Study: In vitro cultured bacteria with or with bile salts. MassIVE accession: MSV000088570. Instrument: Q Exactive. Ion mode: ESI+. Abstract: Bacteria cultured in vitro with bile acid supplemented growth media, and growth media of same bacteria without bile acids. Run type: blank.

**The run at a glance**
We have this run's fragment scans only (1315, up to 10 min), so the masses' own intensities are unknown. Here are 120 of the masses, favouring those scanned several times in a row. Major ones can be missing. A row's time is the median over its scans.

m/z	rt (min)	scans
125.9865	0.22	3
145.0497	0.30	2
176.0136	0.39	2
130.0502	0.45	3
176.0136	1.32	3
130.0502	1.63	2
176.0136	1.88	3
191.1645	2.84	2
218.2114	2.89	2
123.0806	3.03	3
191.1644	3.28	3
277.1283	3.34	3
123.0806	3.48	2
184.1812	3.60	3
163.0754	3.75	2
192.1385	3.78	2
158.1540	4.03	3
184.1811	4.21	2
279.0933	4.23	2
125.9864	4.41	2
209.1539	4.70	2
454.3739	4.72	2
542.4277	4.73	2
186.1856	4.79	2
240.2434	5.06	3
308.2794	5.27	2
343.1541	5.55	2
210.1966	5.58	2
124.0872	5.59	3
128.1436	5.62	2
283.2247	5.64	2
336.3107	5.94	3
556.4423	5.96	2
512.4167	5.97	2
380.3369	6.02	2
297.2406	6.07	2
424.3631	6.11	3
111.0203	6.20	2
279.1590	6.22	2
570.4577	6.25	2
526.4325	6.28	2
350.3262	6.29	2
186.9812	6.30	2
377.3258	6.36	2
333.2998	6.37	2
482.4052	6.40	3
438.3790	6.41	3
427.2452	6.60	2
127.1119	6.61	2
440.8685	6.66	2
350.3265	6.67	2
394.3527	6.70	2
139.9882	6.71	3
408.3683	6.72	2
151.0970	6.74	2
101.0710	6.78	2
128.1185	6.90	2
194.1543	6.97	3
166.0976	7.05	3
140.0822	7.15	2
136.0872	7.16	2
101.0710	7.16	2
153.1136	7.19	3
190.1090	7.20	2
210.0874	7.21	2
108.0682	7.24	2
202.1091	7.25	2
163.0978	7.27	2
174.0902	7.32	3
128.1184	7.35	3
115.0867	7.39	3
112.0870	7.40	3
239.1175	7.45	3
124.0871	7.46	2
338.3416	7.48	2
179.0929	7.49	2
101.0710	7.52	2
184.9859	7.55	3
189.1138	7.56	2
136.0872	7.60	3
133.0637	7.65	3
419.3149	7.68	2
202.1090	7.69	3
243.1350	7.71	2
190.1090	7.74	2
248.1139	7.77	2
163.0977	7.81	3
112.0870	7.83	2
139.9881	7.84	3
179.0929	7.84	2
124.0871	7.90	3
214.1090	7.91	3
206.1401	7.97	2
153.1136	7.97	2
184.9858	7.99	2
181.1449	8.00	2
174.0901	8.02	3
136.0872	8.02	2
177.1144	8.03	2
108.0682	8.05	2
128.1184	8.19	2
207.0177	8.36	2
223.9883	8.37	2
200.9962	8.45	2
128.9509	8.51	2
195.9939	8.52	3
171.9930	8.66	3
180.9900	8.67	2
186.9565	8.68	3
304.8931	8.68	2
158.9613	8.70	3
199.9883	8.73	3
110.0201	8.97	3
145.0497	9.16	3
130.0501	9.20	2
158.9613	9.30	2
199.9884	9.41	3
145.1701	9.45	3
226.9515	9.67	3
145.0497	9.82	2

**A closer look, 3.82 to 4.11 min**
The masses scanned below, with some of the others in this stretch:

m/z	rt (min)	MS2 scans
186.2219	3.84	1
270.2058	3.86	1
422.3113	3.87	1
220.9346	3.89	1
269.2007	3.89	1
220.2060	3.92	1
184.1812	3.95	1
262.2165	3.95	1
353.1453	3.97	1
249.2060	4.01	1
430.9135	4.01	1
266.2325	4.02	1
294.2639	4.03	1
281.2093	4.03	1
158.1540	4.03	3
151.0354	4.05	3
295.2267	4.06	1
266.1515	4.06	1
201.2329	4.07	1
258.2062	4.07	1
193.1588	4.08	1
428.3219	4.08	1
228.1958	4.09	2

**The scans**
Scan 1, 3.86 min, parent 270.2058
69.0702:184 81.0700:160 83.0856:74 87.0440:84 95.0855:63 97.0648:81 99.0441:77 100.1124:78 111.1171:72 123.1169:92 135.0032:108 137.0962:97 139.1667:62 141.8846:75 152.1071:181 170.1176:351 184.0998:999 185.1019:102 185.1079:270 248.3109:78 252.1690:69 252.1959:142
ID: Neutral losses: H2O to 252.1959. Low-mass fragments fit 170.1176 C9H16NO2+, 152.1071 C9H14NO+, 137.0962 C9H13O+, 123.1169 C9H15+, 111.1171 C8H15+, 100.1124 C6H14N+, 99.0441 C5H7O2+, 97.0648 C6H9O+, 95.0855 C7H11+, 87.0440 C4H7O2+, 83.0856 C6H11+, 81.0700 C6H9+, 69.0702 C5H9+.

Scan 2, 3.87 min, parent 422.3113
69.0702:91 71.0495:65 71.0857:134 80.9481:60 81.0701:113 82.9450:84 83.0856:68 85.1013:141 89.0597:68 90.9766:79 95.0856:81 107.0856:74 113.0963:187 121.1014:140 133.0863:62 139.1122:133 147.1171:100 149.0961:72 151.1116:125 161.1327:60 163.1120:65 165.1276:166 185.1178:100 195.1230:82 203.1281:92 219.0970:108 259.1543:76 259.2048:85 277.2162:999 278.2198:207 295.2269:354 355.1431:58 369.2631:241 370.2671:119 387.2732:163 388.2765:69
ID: Ion C21H44NO7+, likely [M+NH4]+ of C21H40O7; structure open. (p = 0.93).
Peak formulas, by exact mass:
m/z 369.2631 C21H37O5+ loss of 2 H2O + NH3
m/z 295.2269 C18H31O3+
m/z 277.2162 C18H29O2+
m/z 203.1281 C10H19O4+
m/z 195.1230 C8H19O5+
m/z 185.1178 C10H17O3+
m/z 165.1276 C11H17O+
m/z 163.1120 C11H15O+
m/z 161.1327 C12H17+
m/z 151.1116 C10H15O+
m/z 149.0961 C10H13O+
m/z 147.1171 C11H15+
m/z 139.1122 C9H15O+
m/z 133.0863 C6H13O3+
m/z 121.1014 C9H13+
m/z 113.0963 C7H13O+
m/z 107.0856 C8H11+
m/z 95.0856 C7H11+
m/z 89.0597 C4H9O2+
m/z 85.1013 C6H13+
m/z 83.0856 C6H11+
m/z 81.0701 C6H9+
m/z 71.0857 C5H11+
m/z 71.0495 C4H7O+
m/z 69.0702 C5H9+

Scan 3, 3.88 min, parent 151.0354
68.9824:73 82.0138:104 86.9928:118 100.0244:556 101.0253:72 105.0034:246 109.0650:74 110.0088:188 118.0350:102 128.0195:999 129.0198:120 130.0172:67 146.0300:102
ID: Reads as magnesium adduct ion (MgC5H7N2O2+). (p = 0.79)

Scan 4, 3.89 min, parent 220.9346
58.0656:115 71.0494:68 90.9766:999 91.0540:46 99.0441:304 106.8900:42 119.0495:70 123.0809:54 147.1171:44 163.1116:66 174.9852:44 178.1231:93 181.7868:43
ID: Likely inorganic or metal-containing ion. (p = 0.80)

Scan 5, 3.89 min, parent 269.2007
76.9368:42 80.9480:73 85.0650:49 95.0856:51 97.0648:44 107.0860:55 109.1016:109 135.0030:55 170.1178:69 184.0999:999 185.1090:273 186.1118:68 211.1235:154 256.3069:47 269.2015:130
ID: Candidate ion formulas, none certain: C18H25N2+, score 0.51. Top candidate: [M+H]+ of C18H24N2. Assuming C18H25N2+: fragments: 211.1235 C14H15N2+, 109.1016 C8H13+, 107.0860 C8H11+, 95.0856 C7H11+.

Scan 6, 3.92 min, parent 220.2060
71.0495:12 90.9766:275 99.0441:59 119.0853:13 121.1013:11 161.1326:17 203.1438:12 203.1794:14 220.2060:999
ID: Best ion formula, uncertain: C15H26N+.

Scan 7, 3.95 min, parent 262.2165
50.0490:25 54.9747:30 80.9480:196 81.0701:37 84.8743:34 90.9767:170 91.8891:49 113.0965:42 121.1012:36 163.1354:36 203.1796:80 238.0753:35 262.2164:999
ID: Low-mass fragments fit 121.1012 C9H13+, 113.0965 C7H13O+, 81.0701 C6H9+.

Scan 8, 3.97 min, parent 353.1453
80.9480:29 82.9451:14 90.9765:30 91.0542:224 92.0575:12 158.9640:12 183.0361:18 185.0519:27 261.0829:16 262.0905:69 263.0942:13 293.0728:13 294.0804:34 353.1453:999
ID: Likely Benzyltriphenylphosphonium, c1ccc(C[P+](c2ccccc2)(c2ccccc2)c2ccccc2)cc1 (C25H22P, [M]+).

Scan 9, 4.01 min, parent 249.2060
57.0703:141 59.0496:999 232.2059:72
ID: Ion C13H29O4+, likely [M+H]+ of C13H28O4; structure open. (p = 0.99). Class: Organooxygen compounds.
Ranked candidates for C13H28O4 [M+H]+:
11% Tri(propylene glycol) butyl ether, CCCCOCC(C)OCC(C)OCC(C)O
4% 2-[2-(2-butoxypropoxy)propoxy]propan-1-ol, CCCCOC(C)COC(C)COC(C)CO
3% 3-[3-(3-butoxypropoxy)propoxy]propan-1-ol, CCCCOCCCOCCCOCCCO
82% something else
Peak formulas, by exact mass:
m/z 59.0496 C3H7O+ loss of C10H22O3
m/z 57.0703 C4H9+ loss of C9H20O4

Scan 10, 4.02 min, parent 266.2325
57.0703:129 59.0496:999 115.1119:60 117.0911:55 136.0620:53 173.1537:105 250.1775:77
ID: Comes out with scan 9, and the two masses fit one molecule, C13H28O4, as [M+H]+ there and [M+NH4]+ here. Tentatively Tri(propylene glycol) butyl ether, CCCCOCC(C)OCC(C)OCC(C)O or a related isomer (C13H28O4, [M+NH4]+). (p = 0.55). Class: Organooxygen compounds.
Ranked candidates for C13H28O4 [M+NH4]+:
37% Tri(propylene glycol) butyl ether, CCCCOCC(C)OCC(C)OCC(C)O
14% 3-[3-(3-butoxypropoxy)propoxy]propan-1-ol, CCCCOCCCOCCCOCCCO
49% something else
Peak formulas, by exact mass:
m/z 173.1537 C10H21O2+
m/z 117.0911 C6H13O2+
m/z 115.1119 C7H15O+
m/z 59.0496 C3H7O+
m/z 57.0703 C4H9+

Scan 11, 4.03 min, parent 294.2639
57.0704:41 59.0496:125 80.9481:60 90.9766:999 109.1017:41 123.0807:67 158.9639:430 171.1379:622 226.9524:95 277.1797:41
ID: Low-mass fragments fit 59.0496 C3H7O+.

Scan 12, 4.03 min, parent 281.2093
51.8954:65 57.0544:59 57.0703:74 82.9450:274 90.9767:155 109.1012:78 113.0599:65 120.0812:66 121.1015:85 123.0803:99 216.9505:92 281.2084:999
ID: Low-mass fragments fit 123.0803 C8H11O+, 109.1012 C8H13+, 57.0703 C4H9+.

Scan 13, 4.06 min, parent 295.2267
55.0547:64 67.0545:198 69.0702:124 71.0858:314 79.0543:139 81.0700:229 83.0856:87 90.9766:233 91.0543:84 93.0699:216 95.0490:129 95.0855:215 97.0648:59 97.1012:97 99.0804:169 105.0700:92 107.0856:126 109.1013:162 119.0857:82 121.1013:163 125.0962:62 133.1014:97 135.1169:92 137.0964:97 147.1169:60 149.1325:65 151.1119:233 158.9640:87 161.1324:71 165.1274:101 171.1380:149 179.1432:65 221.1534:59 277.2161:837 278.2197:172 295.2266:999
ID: Composition C18H31O3+; not identified further. (p = 1.00). Class: Fatty Acyls.
Peak formulas, by exact mass:
m/z 295.2266 precursor
m/z 277.2161 C18H29O2+ loss of H2O
m/z 221.1534 C14H21O2+ loss of C4H10O
m/z 179.1432 C12H19O+ loss of C6H12O2
m/z 171.1380 C10H19O2+ loss of C8H12O
m/z 165.1274 C11H17O+ loss of C7H14O2
m/z 161.1324 C12H17+ loss of C6H14O3
m/z 151.1119 C10H15O+ loss of C8H16O2
m/z 149.1325 C11H17+ loss of C7H14O3
m/z 147.1169 C11H15+ loss of C7H16O3
m/z 137.0964 C9H13O+ loss of C9H18O2
m/z 135.1169 C10H15+ loss of C8H16O3
m/z 133.1014 C10H13+ loss of C8H18O3
m/z 125.0962 C8H13O+ loss of C10H18O2
m/z 121.1013 C9H13+ loss of C9H18O3
m/z 119.0857 C9H11+ loss of C9H20O3
m/z 109.1013 C8H13+ loss of C10H18O3
m/z 107.0856 C8H11+ loss of C10H20O3
m/z 105.0700 C8H9+ loss of C10H22O3
m/z 99.0804 C6H11O+ loss of C12H20O2
m/z 97.1012 C7H13+ loss of C11H18O3
m/z 97.0648 C6H9O+ loss of C12H22O2
m/z 95.0855 C7H11+
m/z 95.0490 C6H7O+
m/z 93.0699 C7H9+
m/z 91.0543 C7H7+
m/z 83.0856 C6H11+
m/z 81.0700 C6H9+
m/z 79.0543 C6H7+
m/z 71.0858 C5H11+
m/z 69.0702 C5H9+
m/z 67.0545 C5H7+
m/z 55.0547 C4H7+

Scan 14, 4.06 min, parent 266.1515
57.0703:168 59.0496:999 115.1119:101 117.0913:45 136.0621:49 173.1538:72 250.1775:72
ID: Best ion formula, uncertain: C13H25KNO2+. This ion alone may not settle the call. (p = 0.80).
Peak formulas, by exact mass:
m/z 173.1538 C10H21O2+ loss of C3H4KN
m/z 117.0913 C6H13O2+ loss of C7H12KN
m/z 115.1119 C7H15O+ loss of C6H10KNO
m/z 59.0496 C3H7O+
m/z 57.0703 C4H9+

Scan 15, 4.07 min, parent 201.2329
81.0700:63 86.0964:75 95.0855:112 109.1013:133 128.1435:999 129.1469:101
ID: Ion C12H29N2+, likely [M+H]+ of C12H28N2; structure open. (p = 0.86). Class: Organonitrogen compounds.
Ranked candidates for C12H28N2 [M+H]+:
34% N,N,N',N'-tetraethylbutane-1,4-diamine, CCN(CC)CCCCN(CC)CC
66% something else
Peak formulas, by exact mass:
m/z 128.1435 C8H18N+ loss of C4H11N
m/z 109.1013 C8H13+
m/z 95.0855 C7H11+
m/z 86.0964 C5H12N+ loss of C7H17N
m/z 81.0700 C6H9+

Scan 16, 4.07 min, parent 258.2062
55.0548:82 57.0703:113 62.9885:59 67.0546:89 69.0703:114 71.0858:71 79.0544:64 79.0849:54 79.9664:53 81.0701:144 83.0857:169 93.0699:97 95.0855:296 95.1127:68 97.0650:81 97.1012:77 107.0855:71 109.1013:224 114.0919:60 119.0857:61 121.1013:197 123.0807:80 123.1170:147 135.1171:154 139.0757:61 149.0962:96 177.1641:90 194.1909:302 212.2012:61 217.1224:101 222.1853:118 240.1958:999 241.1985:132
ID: Ion C14H28NO3+, likely [M+H]+ of C14H27NO3; structure open. (p = 0.97). Class: Fatty Acyls.
Ranked candidates for C14H27NO3 [M+H]+:
16% 14-amino-14-oxotetradecanoic acid, NC(=O)CCCCCCCCCCCCC(=O)O (in silico)
84% something else
Peak formulas, by exact mass:
m/z 240.1958 C14H26NO2+ loss of H2O
m/z 222.1853 C14H24NO+ loss of 2 H2O
m/z 212.2012 C13H26NO+ loss of CH2O2
m/z 194.1909 C13H24N+ loss of CH2O2 + H2O
m/z 177.1641 C13H21+
m/z 139.0757 C8H11O2+
m/z 135.1171 C10H15+
m/z 123.1170 C9H15+ loss of C5H13NO3
m/z 123.0807 C8H11O+
m/z 121.1013 C9H13+
m/z 119.0857 C9H11+
m/z 114.0919 C6H12NO+ loss of C8H16O2
m/z 109.1013 C8H13+ loss of C6H15NO3
m/z 107.0855 C8H11+
m/z 97.1012 C7H13+ loss of C7H15NO3
m/z 97.0650 C6H9O+ loss of C8H19NO2
m/z 95.0855 C7H11+ loss of C7H17NO3
m/z 93.0699 C7H9+
m/z 83.0857 C6H11+ loss of C8H17NO3
m/z 81.0701 C6H9+ loss of C8H19NO3
m/z 79.0544 C6H7+
m/z 71.0858 C5H11+ loss of C9H17NO3
m/z 69.0703 C5H9+ loss of C9H19NO3
m/z 67.0546 C5H7+ loss of C9H21NO3
m/z 57.0703 C4H9+
m/z 55.0548 C4H7+

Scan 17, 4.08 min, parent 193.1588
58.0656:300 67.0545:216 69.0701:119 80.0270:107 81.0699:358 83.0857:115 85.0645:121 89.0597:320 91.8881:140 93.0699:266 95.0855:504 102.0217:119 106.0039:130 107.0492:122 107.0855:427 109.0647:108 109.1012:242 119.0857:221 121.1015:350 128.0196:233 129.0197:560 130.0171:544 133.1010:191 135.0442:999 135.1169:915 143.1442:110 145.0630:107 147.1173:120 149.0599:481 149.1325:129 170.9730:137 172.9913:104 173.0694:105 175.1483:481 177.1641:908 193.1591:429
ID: Composition C13H21O+; not identified further.

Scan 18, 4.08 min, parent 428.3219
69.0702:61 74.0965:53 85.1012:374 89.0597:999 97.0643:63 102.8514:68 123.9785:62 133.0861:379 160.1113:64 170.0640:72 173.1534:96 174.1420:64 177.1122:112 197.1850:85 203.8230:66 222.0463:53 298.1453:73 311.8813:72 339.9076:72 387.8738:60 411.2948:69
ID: Ion C20H46NO8+, likely [M+NH4]+ of C20H42O8; structure open. (p = 0.93). Class: Organooxygen compounds.
Ranked candidates for C20H42O8 [M+NH4]+:
47% CCCCCCOCCOCCOCCOCCOCCOCCOCCO
12% CCC(C)CCOCCOCCOCCOCCOCCOCCOCCO
41% something else
Peak formulas, by exact mass:
m/z 411.2948 C20H43O8+ loss of NH3
m/z 177.1122 C8H17O4+
m/z 173.1534 C10H21O2+
m/z 160.1113 C11H14N+
m/z 133.0861 C6H13O3+
m/z 97.0643 C6H9O+
m/z 89.0597 C4H9O2+
m/z 85.1012 C6H13+
m/z 69.0702 C5H9+

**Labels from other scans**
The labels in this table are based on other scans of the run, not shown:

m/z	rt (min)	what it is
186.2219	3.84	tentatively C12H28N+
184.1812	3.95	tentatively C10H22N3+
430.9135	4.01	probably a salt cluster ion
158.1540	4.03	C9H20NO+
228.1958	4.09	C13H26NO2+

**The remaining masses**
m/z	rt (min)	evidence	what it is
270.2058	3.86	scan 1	not assigned
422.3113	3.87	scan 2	probably C21H40O7 [M+NH4]+
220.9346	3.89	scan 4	probably an inorganic or metal-containing ion
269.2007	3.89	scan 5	not assigned
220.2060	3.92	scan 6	tentatively C15H26N+
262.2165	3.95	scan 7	not assigned
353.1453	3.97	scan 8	likely Benzyltriphenylphosphonium, C25H22P [M]+, usually a lab contaminant
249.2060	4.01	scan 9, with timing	probably [M+H]+ of the molecule that gives 266.2325 (tentatively Tri(propylene glycol) butyl ether or an isomer), usually a lab contaminant
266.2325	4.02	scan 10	tentatively Tri(propylene glycol) butyl ether or an isomer, C13H28O4 [M+NH4]+, usually a lab contaminant
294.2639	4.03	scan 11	not assigned
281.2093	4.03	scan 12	not assigned
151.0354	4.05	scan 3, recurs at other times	probably a magnesium adduct ion (perhaps background, or a peak's tail)
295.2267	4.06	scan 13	C18H31O3+
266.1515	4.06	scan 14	tentatively C13H25KNO2+
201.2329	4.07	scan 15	probably C12H28N2 [M+H]+
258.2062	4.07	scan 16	probably C14H27NO3 [M+H]+
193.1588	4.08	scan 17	probably C13H21O+
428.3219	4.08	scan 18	probably C20H42O8 [M+NH4]+

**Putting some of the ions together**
- At 4.02 min, 2 masses probably come from one molecule, tentatively Tri(propylene glycol) butyl ether or an isomer (C13H28O4), usually a lab contaminant: 266.2325 [M+NH4]+ and 249.2060 [M+H]+.